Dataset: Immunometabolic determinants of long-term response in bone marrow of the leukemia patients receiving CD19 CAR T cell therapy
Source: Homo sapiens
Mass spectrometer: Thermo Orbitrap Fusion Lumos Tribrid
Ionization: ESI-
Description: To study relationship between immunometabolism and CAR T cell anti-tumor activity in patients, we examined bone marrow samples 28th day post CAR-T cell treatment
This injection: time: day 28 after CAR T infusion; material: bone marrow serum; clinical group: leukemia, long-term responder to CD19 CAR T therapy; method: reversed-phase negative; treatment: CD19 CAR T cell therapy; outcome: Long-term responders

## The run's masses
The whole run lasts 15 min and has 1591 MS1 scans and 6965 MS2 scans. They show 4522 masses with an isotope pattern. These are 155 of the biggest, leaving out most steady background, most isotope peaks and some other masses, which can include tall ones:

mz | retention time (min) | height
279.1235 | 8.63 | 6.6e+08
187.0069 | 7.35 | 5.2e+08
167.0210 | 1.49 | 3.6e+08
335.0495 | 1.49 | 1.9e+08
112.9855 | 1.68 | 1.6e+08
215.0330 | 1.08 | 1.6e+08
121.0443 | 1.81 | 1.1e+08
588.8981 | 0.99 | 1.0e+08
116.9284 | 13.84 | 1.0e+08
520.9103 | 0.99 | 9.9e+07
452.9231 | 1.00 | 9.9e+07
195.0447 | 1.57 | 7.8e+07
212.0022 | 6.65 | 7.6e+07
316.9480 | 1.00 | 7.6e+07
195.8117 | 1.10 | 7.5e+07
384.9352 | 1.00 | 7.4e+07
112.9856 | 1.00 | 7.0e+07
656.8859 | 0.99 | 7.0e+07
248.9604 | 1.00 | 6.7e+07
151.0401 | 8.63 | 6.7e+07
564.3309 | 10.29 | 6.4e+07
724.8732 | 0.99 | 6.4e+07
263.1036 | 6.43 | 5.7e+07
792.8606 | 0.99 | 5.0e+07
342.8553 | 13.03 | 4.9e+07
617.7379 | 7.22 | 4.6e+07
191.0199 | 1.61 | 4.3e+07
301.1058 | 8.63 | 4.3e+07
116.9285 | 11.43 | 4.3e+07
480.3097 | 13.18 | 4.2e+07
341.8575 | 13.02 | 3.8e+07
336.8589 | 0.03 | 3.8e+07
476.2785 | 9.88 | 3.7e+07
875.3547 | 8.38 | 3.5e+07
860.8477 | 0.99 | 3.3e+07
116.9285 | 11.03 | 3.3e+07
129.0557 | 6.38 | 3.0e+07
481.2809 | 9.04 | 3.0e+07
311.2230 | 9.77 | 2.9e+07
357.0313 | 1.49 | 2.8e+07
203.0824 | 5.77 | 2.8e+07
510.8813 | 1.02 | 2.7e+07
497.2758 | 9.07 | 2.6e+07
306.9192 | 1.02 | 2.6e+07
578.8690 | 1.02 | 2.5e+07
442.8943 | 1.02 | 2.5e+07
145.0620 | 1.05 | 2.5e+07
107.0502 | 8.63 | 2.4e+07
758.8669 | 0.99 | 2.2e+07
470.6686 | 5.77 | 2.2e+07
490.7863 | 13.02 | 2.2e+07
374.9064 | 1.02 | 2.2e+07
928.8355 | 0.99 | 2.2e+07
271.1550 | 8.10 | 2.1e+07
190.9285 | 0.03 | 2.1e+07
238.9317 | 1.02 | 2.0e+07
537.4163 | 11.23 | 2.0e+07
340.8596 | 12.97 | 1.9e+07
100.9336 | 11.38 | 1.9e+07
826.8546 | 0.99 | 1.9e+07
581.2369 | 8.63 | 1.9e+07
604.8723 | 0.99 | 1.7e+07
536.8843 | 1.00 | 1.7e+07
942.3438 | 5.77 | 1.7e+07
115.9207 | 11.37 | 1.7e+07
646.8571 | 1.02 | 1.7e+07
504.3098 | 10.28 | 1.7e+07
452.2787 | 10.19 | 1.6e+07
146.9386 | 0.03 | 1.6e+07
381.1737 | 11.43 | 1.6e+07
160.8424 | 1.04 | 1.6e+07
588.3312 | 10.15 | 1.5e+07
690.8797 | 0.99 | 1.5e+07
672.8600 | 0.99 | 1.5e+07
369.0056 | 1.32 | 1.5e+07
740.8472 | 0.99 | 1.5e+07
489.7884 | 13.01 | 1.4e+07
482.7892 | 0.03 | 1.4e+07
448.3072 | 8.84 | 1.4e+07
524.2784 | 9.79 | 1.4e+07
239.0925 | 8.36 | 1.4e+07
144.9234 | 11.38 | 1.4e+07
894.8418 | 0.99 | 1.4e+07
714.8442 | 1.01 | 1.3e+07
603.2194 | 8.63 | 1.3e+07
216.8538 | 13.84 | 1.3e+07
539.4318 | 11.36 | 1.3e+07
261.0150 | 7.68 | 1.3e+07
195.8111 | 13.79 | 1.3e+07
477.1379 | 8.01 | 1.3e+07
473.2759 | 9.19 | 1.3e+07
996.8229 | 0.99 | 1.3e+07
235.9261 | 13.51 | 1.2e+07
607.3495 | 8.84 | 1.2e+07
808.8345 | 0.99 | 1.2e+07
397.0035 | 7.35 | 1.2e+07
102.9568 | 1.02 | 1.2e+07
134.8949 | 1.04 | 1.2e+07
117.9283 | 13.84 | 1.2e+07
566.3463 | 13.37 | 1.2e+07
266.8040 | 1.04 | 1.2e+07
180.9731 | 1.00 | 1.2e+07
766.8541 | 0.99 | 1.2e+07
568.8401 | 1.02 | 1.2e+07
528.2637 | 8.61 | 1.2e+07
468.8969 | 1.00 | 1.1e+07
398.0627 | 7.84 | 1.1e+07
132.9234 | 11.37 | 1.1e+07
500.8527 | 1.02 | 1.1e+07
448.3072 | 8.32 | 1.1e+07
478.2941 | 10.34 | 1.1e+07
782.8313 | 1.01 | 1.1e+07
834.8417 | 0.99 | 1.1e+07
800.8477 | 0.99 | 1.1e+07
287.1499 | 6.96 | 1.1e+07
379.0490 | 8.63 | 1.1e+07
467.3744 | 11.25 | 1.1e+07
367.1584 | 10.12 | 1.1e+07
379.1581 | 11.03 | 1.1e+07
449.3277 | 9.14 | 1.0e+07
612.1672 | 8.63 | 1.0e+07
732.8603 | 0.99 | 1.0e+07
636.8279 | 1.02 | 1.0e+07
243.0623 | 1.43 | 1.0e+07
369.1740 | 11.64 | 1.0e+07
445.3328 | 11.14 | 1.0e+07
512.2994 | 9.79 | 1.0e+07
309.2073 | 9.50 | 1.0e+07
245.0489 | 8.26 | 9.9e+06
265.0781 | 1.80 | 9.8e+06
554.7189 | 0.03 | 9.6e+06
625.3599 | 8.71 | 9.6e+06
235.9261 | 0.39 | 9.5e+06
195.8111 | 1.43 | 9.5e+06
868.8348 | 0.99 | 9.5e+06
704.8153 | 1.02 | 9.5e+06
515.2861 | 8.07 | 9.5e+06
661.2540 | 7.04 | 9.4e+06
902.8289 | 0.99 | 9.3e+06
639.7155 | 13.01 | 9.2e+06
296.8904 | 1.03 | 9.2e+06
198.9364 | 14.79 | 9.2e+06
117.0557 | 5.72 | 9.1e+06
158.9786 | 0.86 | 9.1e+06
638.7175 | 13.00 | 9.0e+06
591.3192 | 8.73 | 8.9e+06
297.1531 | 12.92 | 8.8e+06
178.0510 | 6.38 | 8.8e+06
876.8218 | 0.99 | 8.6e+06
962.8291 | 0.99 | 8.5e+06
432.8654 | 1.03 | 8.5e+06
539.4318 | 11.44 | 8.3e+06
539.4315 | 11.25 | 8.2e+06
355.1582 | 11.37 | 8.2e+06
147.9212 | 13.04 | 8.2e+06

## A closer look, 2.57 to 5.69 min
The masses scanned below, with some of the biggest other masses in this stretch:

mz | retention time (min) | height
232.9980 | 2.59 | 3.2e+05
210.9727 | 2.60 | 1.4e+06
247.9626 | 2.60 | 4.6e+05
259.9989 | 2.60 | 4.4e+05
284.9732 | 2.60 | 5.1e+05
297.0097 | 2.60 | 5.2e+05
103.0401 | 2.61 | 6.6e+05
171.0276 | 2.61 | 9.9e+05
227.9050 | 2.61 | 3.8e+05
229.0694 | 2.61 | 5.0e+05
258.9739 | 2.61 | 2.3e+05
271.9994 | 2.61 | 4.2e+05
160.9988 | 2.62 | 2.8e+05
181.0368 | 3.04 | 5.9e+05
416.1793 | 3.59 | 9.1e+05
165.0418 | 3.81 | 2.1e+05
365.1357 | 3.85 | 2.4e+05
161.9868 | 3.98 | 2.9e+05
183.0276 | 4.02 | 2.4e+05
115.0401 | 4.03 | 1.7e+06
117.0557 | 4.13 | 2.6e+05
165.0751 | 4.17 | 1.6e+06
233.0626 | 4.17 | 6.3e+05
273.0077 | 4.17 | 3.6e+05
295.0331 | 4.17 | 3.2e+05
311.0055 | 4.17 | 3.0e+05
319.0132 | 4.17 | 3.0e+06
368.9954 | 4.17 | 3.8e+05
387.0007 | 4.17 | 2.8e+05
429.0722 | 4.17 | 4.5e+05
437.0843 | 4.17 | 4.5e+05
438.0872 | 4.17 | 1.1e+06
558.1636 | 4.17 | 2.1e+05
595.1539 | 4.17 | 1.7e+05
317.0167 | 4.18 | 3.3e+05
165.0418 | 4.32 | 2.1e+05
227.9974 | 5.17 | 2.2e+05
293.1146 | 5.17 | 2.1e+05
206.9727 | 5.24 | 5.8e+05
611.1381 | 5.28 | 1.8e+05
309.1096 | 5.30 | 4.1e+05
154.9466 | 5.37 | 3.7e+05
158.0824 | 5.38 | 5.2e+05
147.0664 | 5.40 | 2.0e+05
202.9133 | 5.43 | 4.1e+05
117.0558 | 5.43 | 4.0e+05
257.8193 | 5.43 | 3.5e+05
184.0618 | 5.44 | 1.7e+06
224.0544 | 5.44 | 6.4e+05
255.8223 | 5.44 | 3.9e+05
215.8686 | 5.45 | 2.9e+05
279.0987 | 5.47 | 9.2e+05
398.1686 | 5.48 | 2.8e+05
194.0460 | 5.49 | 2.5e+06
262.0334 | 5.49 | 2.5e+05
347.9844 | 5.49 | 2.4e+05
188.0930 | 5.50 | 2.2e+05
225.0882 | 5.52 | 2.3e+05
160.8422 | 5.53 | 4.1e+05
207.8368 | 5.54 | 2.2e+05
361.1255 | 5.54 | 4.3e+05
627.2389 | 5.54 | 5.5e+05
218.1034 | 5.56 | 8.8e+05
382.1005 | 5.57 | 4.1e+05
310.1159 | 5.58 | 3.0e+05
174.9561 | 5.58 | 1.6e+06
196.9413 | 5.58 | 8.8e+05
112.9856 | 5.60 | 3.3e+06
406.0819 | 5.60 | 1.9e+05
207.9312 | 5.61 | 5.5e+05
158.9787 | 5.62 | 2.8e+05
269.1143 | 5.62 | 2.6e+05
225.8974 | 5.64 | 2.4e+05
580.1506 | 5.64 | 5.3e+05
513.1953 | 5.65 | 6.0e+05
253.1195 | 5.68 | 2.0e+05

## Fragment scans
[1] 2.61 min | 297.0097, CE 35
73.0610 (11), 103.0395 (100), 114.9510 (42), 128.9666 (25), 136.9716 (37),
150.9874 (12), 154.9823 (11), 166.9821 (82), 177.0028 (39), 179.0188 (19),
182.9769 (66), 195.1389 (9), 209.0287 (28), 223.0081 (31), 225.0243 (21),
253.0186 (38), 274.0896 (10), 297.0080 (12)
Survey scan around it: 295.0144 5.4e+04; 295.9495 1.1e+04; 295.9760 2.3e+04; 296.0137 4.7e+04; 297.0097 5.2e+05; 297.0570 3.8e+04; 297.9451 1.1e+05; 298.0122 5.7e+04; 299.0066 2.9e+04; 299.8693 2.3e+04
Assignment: C8H9O12- fits the precursor's mass; [M-H]- of C8H10O12. Structure not assigned.
Annotated peaks: 103.0395 = C4H7O3-; 177.0028 = C5H5O7-; 179.0188 = C5H7O7-; 209.0287 = C6H9O8- loss of C2O4; 223.0081 = C6H7O9- loss of C2H2O3; 225.0243 = C6H9O9- loss of C2O3; 253.0186 = C7H9O10- loss of CO2; 297.0080 = C8H9O12- precursor

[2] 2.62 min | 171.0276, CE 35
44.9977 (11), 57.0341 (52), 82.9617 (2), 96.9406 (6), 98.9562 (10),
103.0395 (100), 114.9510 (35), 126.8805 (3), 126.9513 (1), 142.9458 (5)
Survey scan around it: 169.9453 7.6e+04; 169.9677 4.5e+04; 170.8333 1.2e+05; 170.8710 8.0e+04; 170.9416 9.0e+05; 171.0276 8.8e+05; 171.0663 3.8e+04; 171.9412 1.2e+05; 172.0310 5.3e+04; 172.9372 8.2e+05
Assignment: Likely formula C4H8O3 ([M-H+HCOONa]-, ion C5H8NaO5-). Another ion of the same compound would help confirm this.
Annotated peaks: 44.9977 = CHO2-; 57.0341 = C3H5O-; 103.0395 = C4H7O3- loss of CHNaO2

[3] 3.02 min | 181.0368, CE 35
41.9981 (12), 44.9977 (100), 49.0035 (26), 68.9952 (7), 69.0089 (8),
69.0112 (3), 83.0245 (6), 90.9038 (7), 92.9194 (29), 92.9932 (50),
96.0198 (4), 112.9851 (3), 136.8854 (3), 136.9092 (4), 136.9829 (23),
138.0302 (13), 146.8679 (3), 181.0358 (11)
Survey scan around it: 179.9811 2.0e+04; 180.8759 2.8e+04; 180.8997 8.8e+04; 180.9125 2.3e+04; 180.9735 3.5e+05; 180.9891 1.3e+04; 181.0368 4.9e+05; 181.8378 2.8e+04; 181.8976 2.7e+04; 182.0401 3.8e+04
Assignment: Likely formula C6H6N4O3 ([M-H]-, ion C6H5N4O3-). The spectrum may be mixed.

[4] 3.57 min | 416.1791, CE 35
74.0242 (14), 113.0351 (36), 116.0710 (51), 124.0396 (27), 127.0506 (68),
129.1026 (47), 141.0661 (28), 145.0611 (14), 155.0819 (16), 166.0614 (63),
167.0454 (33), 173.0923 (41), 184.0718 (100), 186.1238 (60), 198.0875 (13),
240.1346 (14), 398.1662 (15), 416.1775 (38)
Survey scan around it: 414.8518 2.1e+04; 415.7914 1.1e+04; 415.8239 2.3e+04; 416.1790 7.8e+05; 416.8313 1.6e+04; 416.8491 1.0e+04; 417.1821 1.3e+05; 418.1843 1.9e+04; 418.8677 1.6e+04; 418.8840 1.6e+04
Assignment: Likely formula C16H27N5O8 ([M-H]-, ion C16H26N5O8-). Class: Polypeptides.
Chance of each structure for C16H27N5O8 [M-H]-: CC(C)C(NC(=O)CNC(=O)CNC(=O)CNC(=O)C(N)CCC(=O)O)C(=O)O (in silico): 14%; something else: 86%
Annotated peaks: 74.0242 = C2H4NO2-; 113.0351 = C4H5N2O2-; 116.0710 = C5H10NO2-; 124.0396 = C6H6NO2-; 127.0506 = C5H7N2O2-; 129.1026 = C6H13N2O-; 141.0661 = C6H9N2O2-; 145.0611 = C5H9N2O3-; 155.0819 = C7H11N2O2-; 166.0614 = C7H8N3O2-; 167.0454 = C7H7N2O3-; 173.0923 = C7H13N2O3-; 184.0718 = C7H10N3O3-; 186.1238 = C8H16N3O2-; 198.0875 = C8H12N3O3-; 240.1346 = C11H18N3O3-; 398.1662 = C16H24N5O7- loss of H2O; 416.1775 = C16H26N5O8- precursor

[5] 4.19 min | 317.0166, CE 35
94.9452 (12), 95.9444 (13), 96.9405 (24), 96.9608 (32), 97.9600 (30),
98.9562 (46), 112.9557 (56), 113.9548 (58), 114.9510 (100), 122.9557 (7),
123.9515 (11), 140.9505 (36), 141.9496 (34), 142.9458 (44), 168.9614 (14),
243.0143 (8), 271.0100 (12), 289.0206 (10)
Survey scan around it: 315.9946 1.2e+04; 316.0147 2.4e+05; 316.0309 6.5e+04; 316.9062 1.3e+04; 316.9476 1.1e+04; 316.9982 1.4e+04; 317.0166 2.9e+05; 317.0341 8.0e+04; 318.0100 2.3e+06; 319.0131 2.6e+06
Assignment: Likely inorganic or metal-containing ion.

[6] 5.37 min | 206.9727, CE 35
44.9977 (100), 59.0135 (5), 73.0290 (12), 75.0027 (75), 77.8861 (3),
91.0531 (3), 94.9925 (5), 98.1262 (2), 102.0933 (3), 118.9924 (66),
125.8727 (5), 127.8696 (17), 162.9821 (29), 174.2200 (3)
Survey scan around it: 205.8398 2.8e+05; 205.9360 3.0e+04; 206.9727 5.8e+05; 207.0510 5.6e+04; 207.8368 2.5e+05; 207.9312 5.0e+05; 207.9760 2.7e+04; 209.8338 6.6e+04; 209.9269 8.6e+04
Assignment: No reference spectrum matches. No confident formula. Precursor loses CO2 to 162.9821.

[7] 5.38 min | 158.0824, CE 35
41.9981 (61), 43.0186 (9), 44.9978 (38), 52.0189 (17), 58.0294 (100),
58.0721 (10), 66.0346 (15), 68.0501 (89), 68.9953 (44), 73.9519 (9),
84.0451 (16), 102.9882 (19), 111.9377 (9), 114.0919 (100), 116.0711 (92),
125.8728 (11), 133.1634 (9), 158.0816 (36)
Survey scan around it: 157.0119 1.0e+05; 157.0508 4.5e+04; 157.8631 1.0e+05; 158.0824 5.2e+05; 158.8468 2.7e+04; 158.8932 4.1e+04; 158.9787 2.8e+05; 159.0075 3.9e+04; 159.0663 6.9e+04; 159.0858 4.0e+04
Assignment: The ion is C7H12NO3-.
Annotated peaks: 41.9981 = CNO-; 43.0186 = C2H3O-; 44.9978 = CHO2-; 52.0189 = C3H2N-; 58.0294 = C2H4NO-; 66.0346 = C4H4N- loss of C3H8O3; 68.0501 = C4H6N- loss of C3H6O3; 84.0451 = C4H6NO- loss of C3H6O2; 114.0919 = C6H12NO- loss of CO2; 116.0711 = C5H10NO2- loss of C2H2O; 158.0816 = C7H12NO3- precursor

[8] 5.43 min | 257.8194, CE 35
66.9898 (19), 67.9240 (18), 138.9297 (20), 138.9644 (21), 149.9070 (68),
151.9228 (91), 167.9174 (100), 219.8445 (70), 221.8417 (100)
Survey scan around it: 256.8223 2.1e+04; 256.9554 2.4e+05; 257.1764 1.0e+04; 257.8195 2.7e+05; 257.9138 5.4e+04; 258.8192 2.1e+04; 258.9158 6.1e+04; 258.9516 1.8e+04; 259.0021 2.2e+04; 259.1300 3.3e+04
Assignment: Likely inorganic or metal-containing ion.

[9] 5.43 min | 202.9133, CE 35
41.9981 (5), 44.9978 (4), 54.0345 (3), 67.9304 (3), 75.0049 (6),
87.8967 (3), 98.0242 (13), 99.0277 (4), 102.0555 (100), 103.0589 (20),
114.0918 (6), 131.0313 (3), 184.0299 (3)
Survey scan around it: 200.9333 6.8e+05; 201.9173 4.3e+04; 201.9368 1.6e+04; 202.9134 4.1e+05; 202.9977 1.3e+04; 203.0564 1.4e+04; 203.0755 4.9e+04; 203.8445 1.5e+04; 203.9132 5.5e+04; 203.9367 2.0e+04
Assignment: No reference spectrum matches. No confident formula.

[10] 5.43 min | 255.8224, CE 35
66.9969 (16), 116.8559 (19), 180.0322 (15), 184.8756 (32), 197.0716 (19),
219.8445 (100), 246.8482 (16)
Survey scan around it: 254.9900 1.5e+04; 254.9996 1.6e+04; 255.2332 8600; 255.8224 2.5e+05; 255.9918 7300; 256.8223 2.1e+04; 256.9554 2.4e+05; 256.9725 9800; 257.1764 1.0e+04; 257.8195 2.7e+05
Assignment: Likely inorganic or metal-containing ion.

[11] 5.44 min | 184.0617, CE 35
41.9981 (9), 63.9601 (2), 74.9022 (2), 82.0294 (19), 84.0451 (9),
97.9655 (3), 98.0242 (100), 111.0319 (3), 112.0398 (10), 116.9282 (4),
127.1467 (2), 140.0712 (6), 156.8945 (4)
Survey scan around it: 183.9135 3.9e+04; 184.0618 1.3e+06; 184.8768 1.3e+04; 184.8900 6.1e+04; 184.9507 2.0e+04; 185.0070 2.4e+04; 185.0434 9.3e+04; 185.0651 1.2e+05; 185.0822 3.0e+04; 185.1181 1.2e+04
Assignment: Likely formula C8H11NO4 ([M-H]-, ion C8H10NO4-). Class: Carboxylic acids and derivatives.
Chance of each structure for C8H11NO4 [M-H]-: 2-(2,5-dioxopyrrolidin-1-yl)butanoic acid, CCC(C(=O)O)N1C(=O)CCC1=O: 42%; something else: 58%
Annotated peaks: 41.9981 = CNO-; 82.0294 = C4H4NO-; 84.0451 = C4H6NO-; 98.0242 = C4H4NO2- loss of C4H6O2; 112.0398 = C5H6NO2- loss of C3H4O2; 140.0712 = C7H10NO2- loss of CO2

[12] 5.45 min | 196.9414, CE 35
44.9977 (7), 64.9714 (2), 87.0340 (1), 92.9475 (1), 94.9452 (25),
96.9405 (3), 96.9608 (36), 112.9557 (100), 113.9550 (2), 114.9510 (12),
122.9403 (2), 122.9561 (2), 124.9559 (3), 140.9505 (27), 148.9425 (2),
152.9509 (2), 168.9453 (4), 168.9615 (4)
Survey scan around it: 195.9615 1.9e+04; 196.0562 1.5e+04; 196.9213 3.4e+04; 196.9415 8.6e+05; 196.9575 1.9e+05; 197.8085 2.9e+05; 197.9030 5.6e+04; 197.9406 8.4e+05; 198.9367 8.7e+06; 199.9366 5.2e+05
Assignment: Likely inorganic or metal-containing ion.

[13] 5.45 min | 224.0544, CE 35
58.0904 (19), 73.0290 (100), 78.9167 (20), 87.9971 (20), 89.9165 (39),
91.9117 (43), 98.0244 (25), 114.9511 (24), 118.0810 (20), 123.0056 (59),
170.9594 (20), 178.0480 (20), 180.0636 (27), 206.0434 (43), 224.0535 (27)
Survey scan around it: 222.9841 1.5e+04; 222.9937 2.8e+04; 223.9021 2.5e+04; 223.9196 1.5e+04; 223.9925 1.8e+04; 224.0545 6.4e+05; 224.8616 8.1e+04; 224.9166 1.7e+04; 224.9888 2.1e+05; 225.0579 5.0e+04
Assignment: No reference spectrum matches. No confident formula. Precursor loses H2O to 206.0434, CO2 to 180.0636, CH2O2 to 178.0480.

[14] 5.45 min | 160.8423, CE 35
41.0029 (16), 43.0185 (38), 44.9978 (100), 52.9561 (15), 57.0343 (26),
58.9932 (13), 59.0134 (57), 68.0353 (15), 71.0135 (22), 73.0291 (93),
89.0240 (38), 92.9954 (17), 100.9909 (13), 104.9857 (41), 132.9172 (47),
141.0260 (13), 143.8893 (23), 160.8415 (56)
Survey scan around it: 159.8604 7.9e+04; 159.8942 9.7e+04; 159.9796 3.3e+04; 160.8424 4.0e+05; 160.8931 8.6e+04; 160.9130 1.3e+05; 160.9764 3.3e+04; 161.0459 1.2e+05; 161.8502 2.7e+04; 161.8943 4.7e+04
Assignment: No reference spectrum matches. No confident formula.

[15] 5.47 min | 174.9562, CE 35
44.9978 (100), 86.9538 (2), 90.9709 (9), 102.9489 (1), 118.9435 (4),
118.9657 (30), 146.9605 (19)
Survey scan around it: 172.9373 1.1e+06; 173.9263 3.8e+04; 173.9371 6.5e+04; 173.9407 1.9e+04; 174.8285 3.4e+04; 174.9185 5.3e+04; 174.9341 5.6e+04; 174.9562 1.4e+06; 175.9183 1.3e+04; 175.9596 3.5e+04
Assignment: Likely inorganic or metal-containing ion.

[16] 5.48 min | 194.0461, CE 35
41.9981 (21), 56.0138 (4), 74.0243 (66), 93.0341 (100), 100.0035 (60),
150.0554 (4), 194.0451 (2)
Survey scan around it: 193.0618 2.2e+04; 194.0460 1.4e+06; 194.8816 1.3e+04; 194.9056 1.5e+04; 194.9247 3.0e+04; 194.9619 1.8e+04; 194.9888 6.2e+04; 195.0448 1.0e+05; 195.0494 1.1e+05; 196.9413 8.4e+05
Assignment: [M-H]-, C9H9NO4, O=C(NCC(=O)O)c1ccc(O)cc1, 4-Hydroxyhippuric acid [level 2]. Compound class: Benzenoids > Benzene and substituted derivatives.
Annotated peaks: 41.9981 = CNO- cyanate; 56.0138 = C2H2NO-; 74.0243 = C2H4NO2- glycinate; 93.0341 = C6H5O- (*c1ccc(O)cc1); 100.0035 = C3H2NO3- loss of C6H6O; 150.0554 = C8H8NO2- loss of CO2; 194.0451 = C9H8NO4- precursor

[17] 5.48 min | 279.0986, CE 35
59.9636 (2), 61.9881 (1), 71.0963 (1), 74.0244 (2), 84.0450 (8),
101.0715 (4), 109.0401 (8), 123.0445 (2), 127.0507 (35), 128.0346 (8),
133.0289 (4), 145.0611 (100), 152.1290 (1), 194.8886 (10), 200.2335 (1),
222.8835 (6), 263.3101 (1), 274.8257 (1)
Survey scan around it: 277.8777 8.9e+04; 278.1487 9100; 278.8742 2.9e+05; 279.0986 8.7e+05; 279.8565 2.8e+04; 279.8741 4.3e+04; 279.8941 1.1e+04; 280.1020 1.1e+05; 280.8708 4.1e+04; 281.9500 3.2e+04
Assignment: Tentatively 3-hydroxyphenylacetoylglutamine, NC(=O)CCC(NC(=O)Cc1cccc(O)c1)C(=O)O or a related isomer (C13H16N2O5, [M-H]-). Class: Carboxylic acids and derivatives.
Chance of each structure for C13H16N2O5 [M-H]-: 3-hydroxyphenylacetoylglutamine, NC(=O)CCC(NC(=O)Cc1cccc(O)c1)C(=O)O: 12%; NC(=O)CCC(NC(=O)Cc1ccc(O)cc1)C(=O)O (in silico): 4%; something else: 84%
Annotated peaks: 84.0450 = C4H6NO-; 101.0715 = C4H9N2O-; 109.0401 = C5H5N2O-; 127.0507 = C5H7N2O2-; 128.0346 = C5H6NO3-; 133.0289 = C8H5O2-; 145.0611 = C5H9N2O3-

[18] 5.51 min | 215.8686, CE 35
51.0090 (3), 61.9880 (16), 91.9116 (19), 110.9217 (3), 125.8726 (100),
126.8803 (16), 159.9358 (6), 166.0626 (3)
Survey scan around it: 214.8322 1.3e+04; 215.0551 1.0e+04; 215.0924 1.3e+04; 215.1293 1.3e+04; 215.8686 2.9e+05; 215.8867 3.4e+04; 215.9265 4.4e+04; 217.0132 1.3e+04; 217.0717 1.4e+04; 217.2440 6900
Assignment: Likely inorganic or metal-containing ion.

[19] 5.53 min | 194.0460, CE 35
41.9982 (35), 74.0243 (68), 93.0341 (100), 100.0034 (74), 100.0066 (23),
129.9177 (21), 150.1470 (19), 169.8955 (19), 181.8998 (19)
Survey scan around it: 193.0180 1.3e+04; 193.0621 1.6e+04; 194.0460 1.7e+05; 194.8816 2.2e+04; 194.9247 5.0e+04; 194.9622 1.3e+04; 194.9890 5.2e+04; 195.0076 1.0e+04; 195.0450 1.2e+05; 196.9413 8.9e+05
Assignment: The ion is C9H8NO4-.
Annotated peaks: 41.9982 = CNO-; 74.0243 = C2H4NO2-; 93.0341 = C6H5O-; 100.0034 = C3H2NO3- loss of C6H6O

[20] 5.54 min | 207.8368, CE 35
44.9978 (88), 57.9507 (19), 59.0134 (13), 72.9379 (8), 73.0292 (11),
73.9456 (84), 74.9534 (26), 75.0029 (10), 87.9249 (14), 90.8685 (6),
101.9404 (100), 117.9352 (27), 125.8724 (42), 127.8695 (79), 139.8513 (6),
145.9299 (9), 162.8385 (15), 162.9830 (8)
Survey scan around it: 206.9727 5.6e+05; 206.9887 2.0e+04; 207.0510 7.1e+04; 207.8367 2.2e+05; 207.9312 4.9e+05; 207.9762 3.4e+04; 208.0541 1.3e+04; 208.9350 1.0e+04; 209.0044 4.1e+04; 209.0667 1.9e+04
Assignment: Likely inorganic or metal-containing ion. The spectrum may be mixed.

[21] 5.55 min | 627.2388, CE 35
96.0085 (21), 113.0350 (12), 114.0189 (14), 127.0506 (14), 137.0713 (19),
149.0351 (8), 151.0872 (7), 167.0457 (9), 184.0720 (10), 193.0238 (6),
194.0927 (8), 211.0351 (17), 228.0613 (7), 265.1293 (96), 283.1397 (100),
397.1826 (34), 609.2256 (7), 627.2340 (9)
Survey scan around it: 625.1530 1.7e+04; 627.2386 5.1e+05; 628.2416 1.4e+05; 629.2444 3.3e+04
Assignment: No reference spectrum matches. No confident formula.

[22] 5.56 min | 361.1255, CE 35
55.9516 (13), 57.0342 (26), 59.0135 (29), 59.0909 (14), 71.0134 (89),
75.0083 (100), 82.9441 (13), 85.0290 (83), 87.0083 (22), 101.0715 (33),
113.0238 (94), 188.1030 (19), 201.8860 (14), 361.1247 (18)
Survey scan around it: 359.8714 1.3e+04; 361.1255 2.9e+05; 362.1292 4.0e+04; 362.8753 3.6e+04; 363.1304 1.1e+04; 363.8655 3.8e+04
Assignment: Tentative composition C14H21N2O9-.
Annotated peaks: 57.0342 = C3H5O-; 59.0135 = C2H3O2-; 71.0134 = C3H3O2-; 75.0083 = C2H3O3-; 85.0290 = C4H5O2-; 87.0083 = C3H3O3-; 101.0715 = C4H9N2O-; 113.0238 = C5H5O3-; 361.1247 = C14H21N2O9- precursor

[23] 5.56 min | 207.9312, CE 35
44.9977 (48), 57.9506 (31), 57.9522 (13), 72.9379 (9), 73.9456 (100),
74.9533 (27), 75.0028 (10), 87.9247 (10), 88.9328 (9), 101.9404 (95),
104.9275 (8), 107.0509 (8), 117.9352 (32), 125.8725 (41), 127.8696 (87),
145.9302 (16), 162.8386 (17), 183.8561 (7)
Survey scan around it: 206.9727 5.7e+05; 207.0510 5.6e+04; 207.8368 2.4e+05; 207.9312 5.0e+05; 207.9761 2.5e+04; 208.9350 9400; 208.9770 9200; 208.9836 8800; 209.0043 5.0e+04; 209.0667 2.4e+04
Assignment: Likely inorganic or metal-containing ion.

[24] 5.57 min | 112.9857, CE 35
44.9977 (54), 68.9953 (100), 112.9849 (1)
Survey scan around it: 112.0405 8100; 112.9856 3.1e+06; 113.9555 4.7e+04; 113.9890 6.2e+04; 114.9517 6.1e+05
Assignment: [M-H]- of C2HF3O2, probably Trifluoroacetic acid, O=C(O)C(F)(F)F.
Chance of each structure for C2HF3O2 [M-H]-: Trifluoroacetic acid, O=C(O)C(F)(F)F: 81%; something else: 19%
Annotated peaks: 68.9953 = CF3- loss of CO2; 112.9849 = C2F3O2- precursor

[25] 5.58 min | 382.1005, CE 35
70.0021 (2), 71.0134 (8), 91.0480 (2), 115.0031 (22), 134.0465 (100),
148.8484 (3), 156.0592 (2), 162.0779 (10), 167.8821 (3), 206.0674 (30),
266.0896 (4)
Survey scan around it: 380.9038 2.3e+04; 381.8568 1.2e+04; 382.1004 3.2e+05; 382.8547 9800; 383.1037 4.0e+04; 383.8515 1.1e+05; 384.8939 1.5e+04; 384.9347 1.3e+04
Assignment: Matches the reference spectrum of S-N6-succinyladenosine. Formula C14H17N5O8, ion [M-H]-, structure O=C(O)CC(Nc1ncnc2c1ncn2C1OC(CO)C(O)C1O)C(=O)O.
Annotated peaks: 71.0134 = C3H3O2-; 115.0031 = C4H3O4- (*C(CC(=O)O)C(=O)O); 134.0465 = C5H4N5- deprotonated adenine; 162.0779 = C7H8N5-; 206.0674 = C8H8N5O2-

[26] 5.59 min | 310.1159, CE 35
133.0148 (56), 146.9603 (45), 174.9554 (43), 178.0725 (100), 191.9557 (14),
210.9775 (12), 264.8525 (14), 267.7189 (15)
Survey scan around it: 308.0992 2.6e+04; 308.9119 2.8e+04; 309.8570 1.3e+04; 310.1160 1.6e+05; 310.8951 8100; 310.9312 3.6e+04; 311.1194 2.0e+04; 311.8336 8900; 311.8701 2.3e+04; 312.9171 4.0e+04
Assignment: Likely formula C12H17N5O5 ([M-H]-, ion C12H16N5O5-). Class: Purine nucleosides.
Chance of each structure for C12H17N5O5 [M-H]-: CCNc1nc2c(ncn2C2OC(CO)C(O)C2O)c(=O)[nH]1: 9%; N2,N2-Dimethylguanosine, CN(C)c1nc2c(ncn2C2OC(CO)C(O)C2O)c(=O)[nH]1: 5%; something else: 86%
Annotated peaks: 178.0725 = C7H8N5O-

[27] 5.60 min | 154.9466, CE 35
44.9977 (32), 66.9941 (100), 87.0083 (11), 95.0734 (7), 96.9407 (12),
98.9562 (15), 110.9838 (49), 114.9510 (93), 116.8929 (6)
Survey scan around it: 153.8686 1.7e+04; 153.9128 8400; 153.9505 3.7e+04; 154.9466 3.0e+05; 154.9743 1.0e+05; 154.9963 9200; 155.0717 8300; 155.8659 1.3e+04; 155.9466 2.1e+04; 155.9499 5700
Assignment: Likely inorganic or metal-containing ion.

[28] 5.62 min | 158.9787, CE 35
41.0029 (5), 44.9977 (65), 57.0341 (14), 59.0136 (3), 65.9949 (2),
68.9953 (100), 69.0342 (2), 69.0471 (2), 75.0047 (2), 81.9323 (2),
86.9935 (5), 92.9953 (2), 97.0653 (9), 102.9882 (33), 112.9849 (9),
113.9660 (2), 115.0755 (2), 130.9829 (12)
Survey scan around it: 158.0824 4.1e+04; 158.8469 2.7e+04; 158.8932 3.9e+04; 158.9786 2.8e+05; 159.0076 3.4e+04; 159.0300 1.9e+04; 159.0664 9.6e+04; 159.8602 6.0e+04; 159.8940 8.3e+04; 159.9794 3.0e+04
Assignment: Likely magnesium adduct ion: MgC4H2NO3Na-. The spectrum may be mixed.

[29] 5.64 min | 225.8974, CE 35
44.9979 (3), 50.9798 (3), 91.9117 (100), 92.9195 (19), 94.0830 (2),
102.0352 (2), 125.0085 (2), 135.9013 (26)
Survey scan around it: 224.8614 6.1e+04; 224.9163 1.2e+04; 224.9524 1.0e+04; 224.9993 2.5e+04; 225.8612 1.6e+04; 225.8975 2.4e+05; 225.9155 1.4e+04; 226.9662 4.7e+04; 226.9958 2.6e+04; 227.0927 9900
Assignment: Likely inorganic or metal-containing ion.

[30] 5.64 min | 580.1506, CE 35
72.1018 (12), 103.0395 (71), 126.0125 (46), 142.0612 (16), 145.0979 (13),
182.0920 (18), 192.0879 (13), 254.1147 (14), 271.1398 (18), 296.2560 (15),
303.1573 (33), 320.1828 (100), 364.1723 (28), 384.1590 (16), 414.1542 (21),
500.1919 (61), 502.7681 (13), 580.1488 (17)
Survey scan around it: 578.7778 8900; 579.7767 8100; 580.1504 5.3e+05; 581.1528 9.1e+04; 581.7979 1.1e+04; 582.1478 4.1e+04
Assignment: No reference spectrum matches. No confident formula. Precursor loses SO3 to 500.1919.

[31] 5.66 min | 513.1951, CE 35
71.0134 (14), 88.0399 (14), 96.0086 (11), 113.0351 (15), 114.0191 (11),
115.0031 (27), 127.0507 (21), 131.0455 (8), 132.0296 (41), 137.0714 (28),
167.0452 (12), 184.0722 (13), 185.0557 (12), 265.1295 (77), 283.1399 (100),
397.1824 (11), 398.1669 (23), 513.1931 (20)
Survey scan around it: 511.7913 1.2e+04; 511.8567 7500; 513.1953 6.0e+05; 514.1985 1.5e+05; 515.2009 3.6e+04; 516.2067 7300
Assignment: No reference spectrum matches. No confident formula.

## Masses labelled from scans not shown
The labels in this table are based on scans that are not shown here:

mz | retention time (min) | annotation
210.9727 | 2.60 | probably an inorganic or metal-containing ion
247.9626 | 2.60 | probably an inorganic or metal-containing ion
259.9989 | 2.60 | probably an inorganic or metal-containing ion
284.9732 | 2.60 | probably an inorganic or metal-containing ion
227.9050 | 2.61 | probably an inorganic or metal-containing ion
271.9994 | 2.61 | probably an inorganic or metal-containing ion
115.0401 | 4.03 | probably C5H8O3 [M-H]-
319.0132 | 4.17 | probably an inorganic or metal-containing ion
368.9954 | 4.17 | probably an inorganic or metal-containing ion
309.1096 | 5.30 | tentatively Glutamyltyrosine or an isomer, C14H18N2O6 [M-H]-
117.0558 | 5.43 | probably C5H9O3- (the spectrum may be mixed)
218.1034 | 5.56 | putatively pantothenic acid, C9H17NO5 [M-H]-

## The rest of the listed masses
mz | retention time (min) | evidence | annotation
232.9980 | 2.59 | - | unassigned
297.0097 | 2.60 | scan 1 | probably C8H10O12 [M-H]-
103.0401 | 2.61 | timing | probably [M-H]- of the molecule that gives 171.0276 (C4H8O3)
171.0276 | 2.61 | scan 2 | probably C4H8O3 [M-H+HCOONa]-
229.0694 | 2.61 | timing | probably [2M+Na-2H]- of the molecule that gives 171.0276 (C4H8O3)
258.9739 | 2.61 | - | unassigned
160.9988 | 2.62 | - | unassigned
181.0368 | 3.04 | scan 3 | probably C6H6N4O3 [M-H]- (the spectrum may be mixed)
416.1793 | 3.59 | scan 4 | probably C16H27N5O8 [M-H]-
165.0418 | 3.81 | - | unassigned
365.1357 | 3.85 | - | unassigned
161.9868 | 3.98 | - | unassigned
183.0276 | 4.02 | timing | probably [M-H+HCOONa]- of the molecule that gives 115.0401 (C5H8O3)
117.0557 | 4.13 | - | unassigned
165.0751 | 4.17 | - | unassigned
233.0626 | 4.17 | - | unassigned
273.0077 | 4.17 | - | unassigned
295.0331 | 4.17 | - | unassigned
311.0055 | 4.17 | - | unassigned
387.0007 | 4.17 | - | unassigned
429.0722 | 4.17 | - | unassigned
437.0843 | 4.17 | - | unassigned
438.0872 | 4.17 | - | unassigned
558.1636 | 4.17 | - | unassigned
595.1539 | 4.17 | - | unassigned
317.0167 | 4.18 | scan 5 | probably an inorganic or metal-containing ion
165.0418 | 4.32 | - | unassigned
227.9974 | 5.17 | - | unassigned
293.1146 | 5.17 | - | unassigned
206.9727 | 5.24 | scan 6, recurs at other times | unassigned (perhaps background, or a peak's tail)
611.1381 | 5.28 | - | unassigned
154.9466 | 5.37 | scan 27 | probably an inorganic or metal-containing ion
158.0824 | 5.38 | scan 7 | C7H12NO3-
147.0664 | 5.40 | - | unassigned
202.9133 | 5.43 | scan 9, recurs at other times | unassigned (perhaps background, or a peak's tail)
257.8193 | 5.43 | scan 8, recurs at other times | probably an inorganic or metal-containing ion (perhaps background, or a peak's tail)
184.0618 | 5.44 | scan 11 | probably C8H11NO4 [M-H]-
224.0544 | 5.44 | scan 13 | unassigned
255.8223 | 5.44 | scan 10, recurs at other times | probably an inorganic or metal-containing ion (perhaps background, or a peak's tail)
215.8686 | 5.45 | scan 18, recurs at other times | probably an inorganic or metal-containing ion (perhaps background, or a peak's tail)
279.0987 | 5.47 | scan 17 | tentatively 3-hydroxyphenylacetoylglutamine or an isomer, C13H16N2O5 [M-H]-
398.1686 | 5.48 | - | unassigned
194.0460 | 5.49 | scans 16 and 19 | putatively 4-Hydroxyhippuric acid, C9H9NO4 [M-H]-
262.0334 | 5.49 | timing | probably [M-H+HCOONa]- of the molecule that gives 194.0460 (putatively 4-Hydroxyhippuric acid)
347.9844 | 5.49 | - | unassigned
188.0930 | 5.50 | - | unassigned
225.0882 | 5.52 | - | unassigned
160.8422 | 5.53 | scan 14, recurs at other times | unassigned (perhaps background, or a peak's tail)
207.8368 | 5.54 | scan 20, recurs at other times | probably an inorganic or metal-containing ion (perhaps background, or a peak's tail)
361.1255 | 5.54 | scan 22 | tentatively C14H21N2O9-
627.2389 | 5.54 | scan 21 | unassigned
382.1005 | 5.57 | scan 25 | putatively S-N6-succinyladenosine, C14H17N5O8 [M-H]-
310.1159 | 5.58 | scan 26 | probably C12H17N5O5 [M-H]-
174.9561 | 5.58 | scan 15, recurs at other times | probably an inorganic or metal-containing ion (perhaps background, or a peak's tail)
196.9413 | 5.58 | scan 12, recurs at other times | probably an inorganic or metal-containing ion (perhaps background, or a peak's tail)
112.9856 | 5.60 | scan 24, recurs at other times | likely Trifluoroacetic acid, C2HF3O2 [M-H]-, usually a lab contaminant (perhaps background, or a peak's tail)
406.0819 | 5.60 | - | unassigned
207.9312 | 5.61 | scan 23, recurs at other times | probably an inorganic or metal-containing ion (perhaps background, or a peak's tail)
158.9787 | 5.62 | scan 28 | probably a magnesium adduct ion
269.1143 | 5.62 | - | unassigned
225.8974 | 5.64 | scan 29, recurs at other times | probably an inorganic or metal-containing ion (perhaps background, or a peak's tail)
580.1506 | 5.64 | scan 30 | unassigned
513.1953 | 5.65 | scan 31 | unassigned
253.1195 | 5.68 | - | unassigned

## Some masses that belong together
- At 2.61 min, 3 masses probably come from one molecule, C4H8O3: 171.0276 [M-H+HCOONa]-, 103.0401 [M-H]- and 229.0694 [2M+Na-2H]-.
- At 4.03 min, 2 masses probably come from one molecule, C5H8O3: 115.0401 [M-H]- and 183.0276 [M-H+HCOONa]-.
- At 5.49 min, 2 masses probably come from one molecule, putatively 4-Hydroxyhippuric acid (C9H9NO4): 194.0460 [M-H]- and 262.0334 [M-H+HCOONa]-.